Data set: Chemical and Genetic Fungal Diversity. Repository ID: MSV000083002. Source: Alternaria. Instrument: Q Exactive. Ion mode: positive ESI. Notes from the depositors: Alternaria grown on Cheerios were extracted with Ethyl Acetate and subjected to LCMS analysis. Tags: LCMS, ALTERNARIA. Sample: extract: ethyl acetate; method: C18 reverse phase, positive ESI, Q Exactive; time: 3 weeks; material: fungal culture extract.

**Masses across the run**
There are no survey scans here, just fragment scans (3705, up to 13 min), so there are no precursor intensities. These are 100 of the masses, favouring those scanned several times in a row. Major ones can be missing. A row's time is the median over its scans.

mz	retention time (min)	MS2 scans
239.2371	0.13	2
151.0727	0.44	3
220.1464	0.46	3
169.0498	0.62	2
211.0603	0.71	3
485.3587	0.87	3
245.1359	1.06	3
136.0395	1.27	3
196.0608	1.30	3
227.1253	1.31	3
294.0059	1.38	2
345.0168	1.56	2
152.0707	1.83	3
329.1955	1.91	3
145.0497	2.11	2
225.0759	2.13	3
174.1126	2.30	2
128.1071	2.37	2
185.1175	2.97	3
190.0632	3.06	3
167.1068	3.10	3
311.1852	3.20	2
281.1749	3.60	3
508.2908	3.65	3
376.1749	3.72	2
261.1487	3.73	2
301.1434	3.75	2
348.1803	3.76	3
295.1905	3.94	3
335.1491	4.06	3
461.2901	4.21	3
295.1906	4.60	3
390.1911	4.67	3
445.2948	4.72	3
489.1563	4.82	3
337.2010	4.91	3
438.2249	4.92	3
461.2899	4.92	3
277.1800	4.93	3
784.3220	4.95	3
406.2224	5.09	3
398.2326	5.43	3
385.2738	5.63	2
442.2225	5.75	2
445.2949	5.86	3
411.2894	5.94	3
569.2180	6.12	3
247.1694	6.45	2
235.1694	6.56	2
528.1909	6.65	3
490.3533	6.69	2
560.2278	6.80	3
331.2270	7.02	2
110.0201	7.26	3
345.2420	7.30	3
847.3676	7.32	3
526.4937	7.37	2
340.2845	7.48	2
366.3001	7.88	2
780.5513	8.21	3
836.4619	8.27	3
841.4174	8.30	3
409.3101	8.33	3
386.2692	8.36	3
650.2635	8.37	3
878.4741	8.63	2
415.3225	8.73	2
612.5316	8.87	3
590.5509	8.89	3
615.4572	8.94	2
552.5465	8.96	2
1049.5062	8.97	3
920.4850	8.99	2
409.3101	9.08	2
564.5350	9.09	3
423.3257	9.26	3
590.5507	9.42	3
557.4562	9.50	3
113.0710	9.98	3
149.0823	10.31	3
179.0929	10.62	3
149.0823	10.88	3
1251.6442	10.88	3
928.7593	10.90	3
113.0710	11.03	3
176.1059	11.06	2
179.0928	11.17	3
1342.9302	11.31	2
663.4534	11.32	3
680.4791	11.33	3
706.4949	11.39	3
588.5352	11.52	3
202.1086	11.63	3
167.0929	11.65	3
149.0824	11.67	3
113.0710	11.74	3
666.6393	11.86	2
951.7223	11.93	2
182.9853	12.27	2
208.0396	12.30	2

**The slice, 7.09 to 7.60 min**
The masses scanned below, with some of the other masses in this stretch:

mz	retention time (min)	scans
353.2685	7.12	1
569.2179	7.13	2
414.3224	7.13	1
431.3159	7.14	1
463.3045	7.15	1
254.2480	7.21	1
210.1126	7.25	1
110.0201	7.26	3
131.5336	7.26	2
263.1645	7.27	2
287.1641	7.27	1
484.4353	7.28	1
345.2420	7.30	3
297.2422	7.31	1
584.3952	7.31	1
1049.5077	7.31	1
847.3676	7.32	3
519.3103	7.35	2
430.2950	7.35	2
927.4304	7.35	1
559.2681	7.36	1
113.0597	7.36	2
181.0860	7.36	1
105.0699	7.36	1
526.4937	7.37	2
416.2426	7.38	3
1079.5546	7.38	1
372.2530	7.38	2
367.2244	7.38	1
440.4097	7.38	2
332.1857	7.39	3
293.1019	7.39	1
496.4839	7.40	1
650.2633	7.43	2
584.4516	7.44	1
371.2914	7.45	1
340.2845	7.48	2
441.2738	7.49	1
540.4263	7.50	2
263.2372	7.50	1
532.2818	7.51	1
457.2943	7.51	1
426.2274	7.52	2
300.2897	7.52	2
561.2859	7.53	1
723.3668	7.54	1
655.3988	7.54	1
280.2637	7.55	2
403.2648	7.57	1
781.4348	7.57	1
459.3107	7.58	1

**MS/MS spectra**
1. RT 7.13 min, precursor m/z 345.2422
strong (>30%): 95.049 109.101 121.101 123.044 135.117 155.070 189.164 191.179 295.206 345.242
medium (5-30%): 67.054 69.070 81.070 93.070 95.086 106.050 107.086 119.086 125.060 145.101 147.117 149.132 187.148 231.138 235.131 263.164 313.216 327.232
Composition C22H33O3+; not identified further. Estimated probability 1.00.
Assigned peaks:
345.242: precursor
327.232: C22H31O2+
313.216: C21H29O2+
295.206: C21H27O+
263.164: C16H23O3+
231.138: C15H19O2+
191.179: C14H23+
189.164: C14H21+
187.148: C14H19+
155.070: C8H11O3+
149.132: C11H17+
147.117: C11H15+
145.101: C11H13+
135.117: C10H15+
125.060: C7H9O2+
123.044: C7H7O2+
121.101: C9H13+
119.086: C9H11+
109.101: C8H13+
107.086: C8H11+
95.086: C7H11+
95.049: C6H7O+
93.070: C7H9+
81.070: C6H9+
69.070: C5H9+
67.054: C5H7+

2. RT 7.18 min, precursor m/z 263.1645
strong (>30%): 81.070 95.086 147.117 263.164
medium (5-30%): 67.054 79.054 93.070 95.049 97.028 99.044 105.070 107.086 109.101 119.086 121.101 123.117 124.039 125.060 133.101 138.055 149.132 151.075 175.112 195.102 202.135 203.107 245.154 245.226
Composition C16H23O3+; not identified further. Estimated probability 1.00.
Assigned peaks:
263.164: precursor
245.154: C16H21O2+
203.107: C13H15O2+
202.135: C14H18O+•
195.102: C11H15O3+
175.112: C12H15O+
151.075: C9H11O2+
149.132: C11H17+
147.117: C11H15+
133.101: C10H13+
125.060: C7H9O2+
123.117: C9H15+
121.101: C9H13+
119.086: C9H11+
109.101: C8H13+
107.086: C8H11+
105.070: C8H9+
99.044: C5H7O2+
97.028: C5H5O2+
95.086: C7H11+
95.049: C6H7O+
93.070: C7H9+
81.070: C6H9+
79.054: C6H7+
67.054: C5H7+
Candidates for C16H24O4 [M+H-H2O]+, with the chance of each:
CC1CCCC=CC2CC(O)CC2C(O)C=CC(=O)O1, p=28%
other, p=72%

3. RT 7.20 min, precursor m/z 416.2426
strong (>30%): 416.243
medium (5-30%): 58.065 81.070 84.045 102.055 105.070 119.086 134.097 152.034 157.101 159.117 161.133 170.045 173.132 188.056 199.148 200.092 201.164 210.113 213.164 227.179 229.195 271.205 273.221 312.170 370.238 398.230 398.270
C24H34NO5+; most likely C24H33NO5 as [M+H]+. No structure assigned. Estimated probability 0.94.
Assigned peaks:
416.243: precursor
370.238: C23H32NO3+
273.221: C19H29O+
271.205: C19H27O+
229.195: C17H25+
227.179: C17H23+
213.164: C16H21+
210.113: C11H16NO3+
201.164: C15H21+
200.092: C9H14NO4+
199.148: C15H19+
188.056: C7H10NO5+
173.132: C13H17+
170.045: C7H8NO4+
161.133: C12H17+
159.117: C12H15+
157.101: C12H13+
152.034: C7H6NO3+
134.097: C9H12N+
119.086: C9H11+
105.070: C8H9+
102.055: C4H8NO2+
84.045: C4H6NO+
81.070: C6H9+
58.065: C3H8N+

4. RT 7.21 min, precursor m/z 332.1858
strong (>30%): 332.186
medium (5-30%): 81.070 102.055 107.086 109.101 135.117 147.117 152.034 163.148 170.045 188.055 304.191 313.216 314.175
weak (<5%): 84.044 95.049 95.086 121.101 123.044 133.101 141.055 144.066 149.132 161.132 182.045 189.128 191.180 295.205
Composition C19H26NO4+; not identified further. Estimated probability 1.00.
Assigned peaks:
332.186: precursor
314.175: C19H24NO3+
304.191: C18H26NO3+
191.180: C14H23+
189.128: C13H17O+
182.045: C8H8NO4+
170.045: C7H8NO4+
163.148: C12H19+
161.132: C12H17+
152.034: C7H6NO3+
149.132: C11H17+
147.117: C11H15+
144.066: C6H10NO3+
141.055: C7H9O3+
135.117: C10H15+
133.101: C10H13+
123.044: C7H7O2+
121.101: C9H13+
109.101: C8H13+
107.086: C8H11+
102.055: C4H8NO2+
95.086: C7H11+
95.049: C6H7O+
84.044: C4H6NO+
81.070: C6H9+

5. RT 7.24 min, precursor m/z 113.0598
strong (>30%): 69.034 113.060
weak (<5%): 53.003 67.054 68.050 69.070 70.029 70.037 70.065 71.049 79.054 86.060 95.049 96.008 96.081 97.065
Composition C6H9O2+; not identified further. May be an in-source fragment. Estimated probability 1.00.
Assigned peaks:
113.060: precursor
69.070: C5H9+
69.034: C4H5O+
67.054: C5H7+

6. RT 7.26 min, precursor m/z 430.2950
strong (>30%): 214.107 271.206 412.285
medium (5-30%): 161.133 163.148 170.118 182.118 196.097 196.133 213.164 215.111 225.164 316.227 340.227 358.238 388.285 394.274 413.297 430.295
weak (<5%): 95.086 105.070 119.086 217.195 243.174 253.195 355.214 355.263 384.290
[M+H]+ of C26H39NO4; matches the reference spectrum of CCC(C)c1c(O)c(C(=O)C2C3C(C)CC(C)CC3C=CC2C2(C)OC2C)c(O)n1C.
Assigned peaks:
430.295: precursor
412.285: C26H38NO3+
394.274: C26H36NO2+
388.285: C24H38NO3+
384.290: C25H38NO2+
358.238: C22H32NO3+
340.227: C22H30NO2+
316.227: C20H30NO2+
243.174: C17H23O+
225.164: C17H21+
217.195: C16H25+
214.107: C10H16NO4+
213.164: C16H21+
196.133: C11H18NO2+
196.097: C10H14NO3+
182.118: C10H16NO2+
170.118: C9H16NO2+
163.148: C12H19+
161.133: C12H17+
119.086: C9H11+
105.070: C8H9+
95.086: C7H11+

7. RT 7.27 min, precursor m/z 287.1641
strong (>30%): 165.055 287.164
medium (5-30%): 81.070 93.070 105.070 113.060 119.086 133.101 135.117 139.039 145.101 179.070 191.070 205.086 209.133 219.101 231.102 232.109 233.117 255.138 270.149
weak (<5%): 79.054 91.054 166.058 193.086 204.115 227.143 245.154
Composition C18H23O3+; not identified further. Estimated probability 0.99.
Assigned peaks:
287.164: precursor
255.138: C17H19O2+
245.154: C16H21O2+
233.117: C14H17O3+
232.109: C14H16O3+•
231.102: C14H15O3+
227.143: C16H19O+
219.101: C13H15O3+
209.133: C16H17+
205.086: C12H13O3+
193.086: C11H13O3+
191.070: C11H11O3+
179.070: C10H11O3+
165.055: C9H9O3+
145.101: C11H13+
139.039: C7H7O3+
135.117: C10H15+
133.101: C10H13+
119.086: C9H11+
113.060: C6H9O2+
105.070: C8H9+
93.070: C7H9+
91.054: C7H7+
81.070: C6H9+

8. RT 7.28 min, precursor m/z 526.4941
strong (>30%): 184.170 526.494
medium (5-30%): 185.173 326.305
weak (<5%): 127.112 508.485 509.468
C31H64N3O3+; most likely C31H63N3O3 as [M+H]+. No structure assigned. Estimated probability 0.70.
Assigned peaks:
526.494: precursor
326.305: C20H40NO2+
184.170: C11H22NO+
127.112: C8H15O+
Candidates for C31H63N3O3 [M+H]+, with the chance of each:
CCCCCCCC(=O)NCCCNCCCCNC(=O)CCCCCCCCCCCCCCCO (in silico), p=6%
CCCCCCCCCCCCCC(O)CC(=O)NCCCCNCCCNC(=O)CCCCCCC (in silico), p=4%
other, p=90%

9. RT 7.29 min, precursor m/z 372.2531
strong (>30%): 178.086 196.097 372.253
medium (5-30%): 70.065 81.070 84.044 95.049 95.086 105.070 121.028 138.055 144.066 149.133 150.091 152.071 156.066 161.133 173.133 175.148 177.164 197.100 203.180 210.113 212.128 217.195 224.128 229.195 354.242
C23H34NO3+; most likely C23H33NO3 as [M+H]+. No structure assigned. Estimated probability 0.89.
Assigned peaks:
372.253: precursor
354.242: C23H32NO2+
229.195: C17H25+
224.128: C12H18NO3+
217.195: C16H25+
212.128: C11H18NO3+
210.113: C11H16NO3+
203.180: C15H23+
196.097: C10H14NO3+
178.086: C10H12NO2+
177.164: C13H21+
175.148: C13H19+
173.133: C13H17+
161.133: C12H17+
156.066: C7H10NO3+
152.071: C8H10NO2+
150.091: C9H12NO+
149.133: C11H17+
144.066: C6H10NO3+
138.055: C7H8NO2+
121.028: C7H5O2+
105.070: C8H9+
95.086: C7H11+
95.049: C6H7O+
84.044: C4H6NO+
81.070: C6H9+
70.065: C4H8N+

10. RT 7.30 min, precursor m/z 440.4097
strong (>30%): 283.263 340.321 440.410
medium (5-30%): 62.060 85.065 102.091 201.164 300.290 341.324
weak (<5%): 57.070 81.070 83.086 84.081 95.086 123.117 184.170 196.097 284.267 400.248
C27H54NO3+; most likely C27H53NO3 as [M+H]+. No structure assigned. Estimated probability 0.97.
Assigned peaks:
440.410: precursor
340.321: C21H42NO2+
300.290: C18H38NO2+
283.263: C18H35O2+
201.164: C15H21+
123.117: C9H15+
102.091: C5H12NO+
85.065: C5H9O+
84.081: C5H10N+
81.070: C6H9+
62.060: C2H8NO+
57.070: C4H9+
Candidates for C27H53NO3 [M+H]+, with the chance of each:
CCCCCCCCCCCCCCCC(=O)OCCN1C(C)(C)CC(O)CC1(C)C (in silico), p=20%
other, p=80%

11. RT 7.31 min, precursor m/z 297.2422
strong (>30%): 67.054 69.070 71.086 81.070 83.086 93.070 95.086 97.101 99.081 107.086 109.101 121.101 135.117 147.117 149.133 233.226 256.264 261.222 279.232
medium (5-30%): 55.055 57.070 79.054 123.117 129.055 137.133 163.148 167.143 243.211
Composition C18H33O3+; not identified further. Estimated probability 1.00.
Assigned peaks:
279.232: C18H31O2+
261.222: C18H29O+
243.211: C18H27+
233.226: C17H29+
167.143: C11H19O+
163.148: C12H19+
149.133: C11H17+
147.117: C11H15+
137.133: C10H17+
135.117: C10H15+
129.055: C6H9O3+
123.117: C9H15+
121.101: C9H13+
109.101: C8H13+
107.086: C8H11+
99.081: C6H11O+
97.101: C7H13+
95.086: C7H11+
93.070: C7H9+
83.086: C6H11+
81.070: C6H9+
79.054: C6H7+
71.086: C5H11+
69.070: C5H9+
67.054: C5H7+
57.070: C4H9+
55.055: C4H7+

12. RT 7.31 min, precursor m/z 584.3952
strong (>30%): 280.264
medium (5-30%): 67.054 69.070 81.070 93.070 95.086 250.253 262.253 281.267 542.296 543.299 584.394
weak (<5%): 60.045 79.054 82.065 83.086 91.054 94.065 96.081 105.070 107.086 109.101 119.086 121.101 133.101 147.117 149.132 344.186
Composition C35H54NO6+; not identified further. Estimated probability 0.98.
Assigned peaks:
584.394: precursor
280.264: C18H34NO+
262.253: C18H32N+
250.253: C17H32N+
147.117: C11H15+
133.101: C10H13+
119.086: C9H11+
109.101: C8H13+
107.086: C8H11+
105.070: C8H9+
95.086: C7H11+
94.065: C6H8N+
93.070: C7H9+
91.054: C7H7+
83.086: C6H11+
81.070: C6H9+
79.054: C6H7+
69.070: C5H9+
67.054: C5H7+
60.045: C2H6NO+

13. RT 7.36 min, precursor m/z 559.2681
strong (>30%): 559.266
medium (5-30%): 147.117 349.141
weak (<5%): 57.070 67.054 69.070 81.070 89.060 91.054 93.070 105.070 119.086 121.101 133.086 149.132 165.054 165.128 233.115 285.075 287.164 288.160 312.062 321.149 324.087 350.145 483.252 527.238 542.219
Low-mass fragments fit 165.128 C11H17O+, 149.132 C11H17+, 147.117 C11H15+, 133.086 C6H13O3+, 121.101 C9H13+, 119.086 C9H11+, 105.070 C8H9+, 93.070 C7H9+, 91.054 C7H7+, 89.060 C4H9O2+, 81.070 C6H9+, 69.070 C5H9+, 67.054 C5H7+, 57.070 C4H9+. Formula: undetermined. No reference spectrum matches.

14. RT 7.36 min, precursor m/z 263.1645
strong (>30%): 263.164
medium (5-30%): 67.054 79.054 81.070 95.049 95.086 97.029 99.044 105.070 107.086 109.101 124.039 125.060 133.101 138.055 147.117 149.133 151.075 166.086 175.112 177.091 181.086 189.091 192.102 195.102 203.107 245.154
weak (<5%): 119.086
Composition C16H23O3+; not identified further. Estimated probability 1.00.
Assigned peaks:
263.164: precursor
245.154: C16H21O2+
203.107: C13H15O2+
195.102: C11H15O3+
189.091: C12H13O2+
181.086: C10H13O3+
177.091: C11H13O2+
175.112: C12H15O+
151.075: C9H11O2+
149.133: C11H17+
147.117: C11H15+
133.101: C10H13+
125.060: C7H9O2+
119.086: C9H11+
109.101: C8H13+
107.086: C8H11+
105.070: C8H9+
99.044: C5H7O2+
97.029: C5H5O2+
95.086: C7H11+
95.049: C6H7O+
81.070: C6H9+
79.054: C6H7+
67.054: C5H7+
Candidates for C16H24O4 [M+H-H2O]+, with the chance of each:
CC1CCCC=CC2CC(O)CC2C(O)C=CC(=O)O1, p=28%
other, p=72%

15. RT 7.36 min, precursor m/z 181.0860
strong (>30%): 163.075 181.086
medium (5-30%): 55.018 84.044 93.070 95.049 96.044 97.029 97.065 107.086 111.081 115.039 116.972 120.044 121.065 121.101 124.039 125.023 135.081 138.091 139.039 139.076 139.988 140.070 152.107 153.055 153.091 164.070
Composition C10H13O3+; not identified further. Estimated probability 0.99.
Assigned peaks:
181.086: precursor
163.075: C10H11O2+
153.091: C9H13O2+
153.055: C8H9O3+
139.076: C8H11O2+
139.039: C7H7O3+
135.081: C9H11O+
125.023: C6H5O3+
121.065: C8H9O+
115.039: C5H7O3+
111.081: C7H11O+
107.086: C8H11+
97.065: C6H9O+
97.029: C5H5O2+
95.049: C6H7O+
93.070: C7H9+
55.018: C3H3O+

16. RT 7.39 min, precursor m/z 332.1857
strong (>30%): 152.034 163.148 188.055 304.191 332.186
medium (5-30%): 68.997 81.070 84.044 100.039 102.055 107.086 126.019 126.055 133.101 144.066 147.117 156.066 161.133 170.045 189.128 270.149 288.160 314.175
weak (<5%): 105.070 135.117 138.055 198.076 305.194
Composition C19H26NO4+; not identified further. Estimated probability 1.00.
Assigned peaks:
332.186: precursor
314.175: C19H24NO3+
304.191: C18H26NO3+
288.160: C17H22NO3+
270.149: C17H20NO2+
198.076: C9H12NO4+
189.128: C13H17O+
170.045: C7H8NO4+
163.148: C12H19+
161.133: C12H17+
156.066: C7H10NO3+
152.034: C7H6NO3+
147.117: C11H15+
144.066: C6H10NO3+
138.055: C7H8NO2+
135.117: C10H15+
133.101: C10H13+
126.055: C6H8NO2+
126.019: C5H4NO3+
107.086: C8H11+
105.070: C8H9+
102.055: C4H8NO2+
100.039: C4H6NO2+
84.044: C4H6NO+
81.070: C6H9+
68.997: C3HO2+

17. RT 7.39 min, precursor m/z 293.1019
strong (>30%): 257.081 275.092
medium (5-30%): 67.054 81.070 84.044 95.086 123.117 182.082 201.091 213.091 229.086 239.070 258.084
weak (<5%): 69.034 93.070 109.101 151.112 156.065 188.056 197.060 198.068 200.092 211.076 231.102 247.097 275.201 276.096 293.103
Level 3: C15H16O6 | [M+H]+ | Altenuene or isomer | COc1cc(O)c2c(c1)C1=CC(O)C(O)CC1(C)OC2=O.
Assigned peaks:
293.103: precursor
275.092: C15H15O5+
257.081: C15H13O4+
239.070: C15H11O3+
231.102: C14H15O3+
229.086: C14H13O3+
213.091: C14H13O2+
211.076: C14H11O2+
201.091: C13H13O2+
69.034: C4H5O+

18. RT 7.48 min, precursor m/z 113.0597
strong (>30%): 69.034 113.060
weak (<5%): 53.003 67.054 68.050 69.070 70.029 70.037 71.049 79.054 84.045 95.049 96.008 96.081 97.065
Composition C6H9O2+; not identified further. May be an in-source fragment. Estimated probability 1.00.
Assigned peaks:
113.060: precursor
69.070: C5H9+
69.034: C4H5O+
67.054: C5H7+

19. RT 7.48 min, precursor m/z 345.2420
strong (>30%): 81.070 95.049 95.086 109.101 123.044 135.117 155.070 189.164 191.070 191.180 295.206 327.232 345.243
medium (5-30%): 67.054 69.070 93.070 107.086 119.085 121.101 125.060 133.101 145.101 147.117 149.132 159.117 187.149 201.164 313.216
Composition C22H33O3+; not identified further. Estimated probability 1.00. Class: Prenol lipids.
Assigned peaks:
345.243: precursor
327.232: C22H31O2+
313.216: C21H29O2+
295.206: C21H27O+
201.164: C15H21+
191.180: C14H23+
191.070: C11H11O3+
189.164: C14H21+
187.149: C14H19+
159.117: C12H15+
155.070: C8H11O3+
149.132: C11H17+
147.117: C11H15+
145.101: C11H13+
135.117: C10H15+
133.101: C10H13+
125.060: C7H9O2+
123.044: C7H7O2+
121.101: C9H13+
119.085: C9H11+
109.101: C8H13+
107.086: C8H11+
95.086: C7H11+
95.049: C6H7O+
93.070: C7H9+
81.070: C6H9+
69.070: C5H9+
67.054: C5H7+

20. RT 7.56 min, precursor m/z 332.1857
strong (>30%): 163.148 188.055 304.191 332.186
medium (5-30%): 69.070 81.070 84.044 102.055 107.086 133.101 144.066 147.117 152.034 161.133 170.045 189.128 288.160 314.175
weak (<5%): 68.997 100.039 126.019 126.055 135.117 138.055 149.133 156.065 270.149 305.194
Composition C19H26NO4+; not identified further. Estimated probability 1.00.
Assigned peaks:
332.186: precursor
314.175: C19H24NO3+
304.191: C18H26NO3+
288.160: C17H22NO3+
270.149: C17H20NO2+
189.128: C13H17O+
170.045: C7H8NO4+
163.148: C12H19+
161.133: C12H17+
156.065: C7H10NO3+
152.034: C7H6NO3+
149.133: C11H17+
147.117: C11H15+
144.066: C6H10NO3+
138.055: C7H8NO2+
135.117: C10H15+
133.101: C10H13+
126.055: C6H8NO2+
126.019: C5H4NO3+
107.086: C8H11+
102.055: C4H8NO2+
100.039: C4H6NO2+
84.044: C4H6NO+
81.070: C6H9+
69.070: C5H9+
68.997: C3HO2+

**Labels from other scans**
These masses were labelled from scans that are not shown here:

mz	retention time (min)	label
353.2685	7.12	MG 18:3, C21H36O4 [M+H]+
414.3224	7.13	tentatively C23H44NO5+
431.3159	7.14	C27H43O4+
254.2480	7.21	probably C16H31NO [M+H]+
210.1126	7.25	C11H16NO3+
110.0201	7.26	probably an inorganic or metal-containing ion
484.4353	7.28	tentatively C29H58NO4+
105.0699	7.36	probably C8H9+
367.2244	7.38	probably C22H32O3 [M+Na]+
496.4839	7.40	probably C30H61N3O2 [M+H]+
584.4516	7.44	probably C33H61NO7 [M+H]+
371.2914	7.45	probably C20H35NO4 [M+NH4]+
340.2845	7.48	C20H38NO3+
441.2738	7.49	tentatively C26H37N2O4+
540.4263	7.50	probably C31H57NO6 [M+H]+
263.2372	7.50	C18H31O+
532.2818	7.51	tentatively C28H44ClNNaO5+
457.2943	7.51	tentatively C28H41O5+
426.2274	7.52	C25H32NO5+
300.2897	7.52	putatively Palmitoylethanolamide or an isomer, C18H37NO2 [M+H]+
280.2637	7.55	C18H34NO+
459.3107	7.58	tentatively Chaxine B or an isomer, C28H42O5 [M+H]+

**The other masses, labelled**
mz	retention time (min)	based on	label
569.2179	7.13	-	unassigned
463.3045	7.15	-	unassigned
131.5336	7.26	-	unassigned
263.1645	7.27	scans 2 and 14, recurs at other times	C16H23O3+ (perhaps background, or a peak's tail)
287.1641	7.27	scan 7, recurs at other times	C18H23O3+ (perhaps background, or a peak's tail)
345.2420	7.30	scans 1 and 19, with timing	probably [M+H]+ of the molecule that gives 367.2244 (C22H32O3)
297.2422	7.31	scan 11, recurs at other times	C18H33O3+ (perhaps background, or a peak's tail)
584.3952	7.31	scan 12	C35H54NO6+
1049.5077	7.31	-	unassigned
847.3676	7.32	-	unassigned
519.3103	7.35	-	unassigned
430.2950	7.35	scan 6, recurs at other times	putatively CCC(C)c1c(O)c(C(=O)C2C3C(C)CC(C)CC3C=CC2C2(C)OC2C)c(O)n1C, C26H39NO4 [M+H]+ (perhaps background, or a peak's tail)
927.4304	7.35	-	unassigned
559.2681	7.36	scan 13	unassigned
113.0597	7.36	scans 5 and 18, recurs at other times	C6H9O2+ (perhaps background, or a peak's tail)
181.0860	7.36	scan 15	C10H13O3+
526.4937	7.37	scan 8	probably C31H63N3O3 [M+H]+
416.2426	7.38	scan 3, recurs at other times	probably C24H33NO5 [M+H]+ (perhaps background, or a peak's tail)
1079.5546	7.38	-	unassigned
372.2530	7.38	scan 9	probably C23H33NO3 [M+H]+
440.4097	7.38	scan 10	probably C27H53NO3 [M+H]+
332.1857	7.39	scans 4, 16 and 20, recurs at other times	C19H26NO4+ (perhaps background, or a peak's tail)
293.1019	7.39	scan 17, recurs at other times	tentatively Altenuene or an isomer, C15H16O6 [M+H]+ (perhaps background, or a peak's tail)
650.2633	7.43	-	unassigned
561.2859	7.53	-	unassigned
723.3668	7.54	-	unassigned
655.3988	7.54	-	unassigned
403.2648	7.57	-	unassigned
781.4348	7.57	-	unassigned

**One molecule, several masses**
- At 7.38 min, 2 masses probably come from one molecule, C22H32O3: 367.2244 [M+Na]+ and 345.2420 [M+H]+.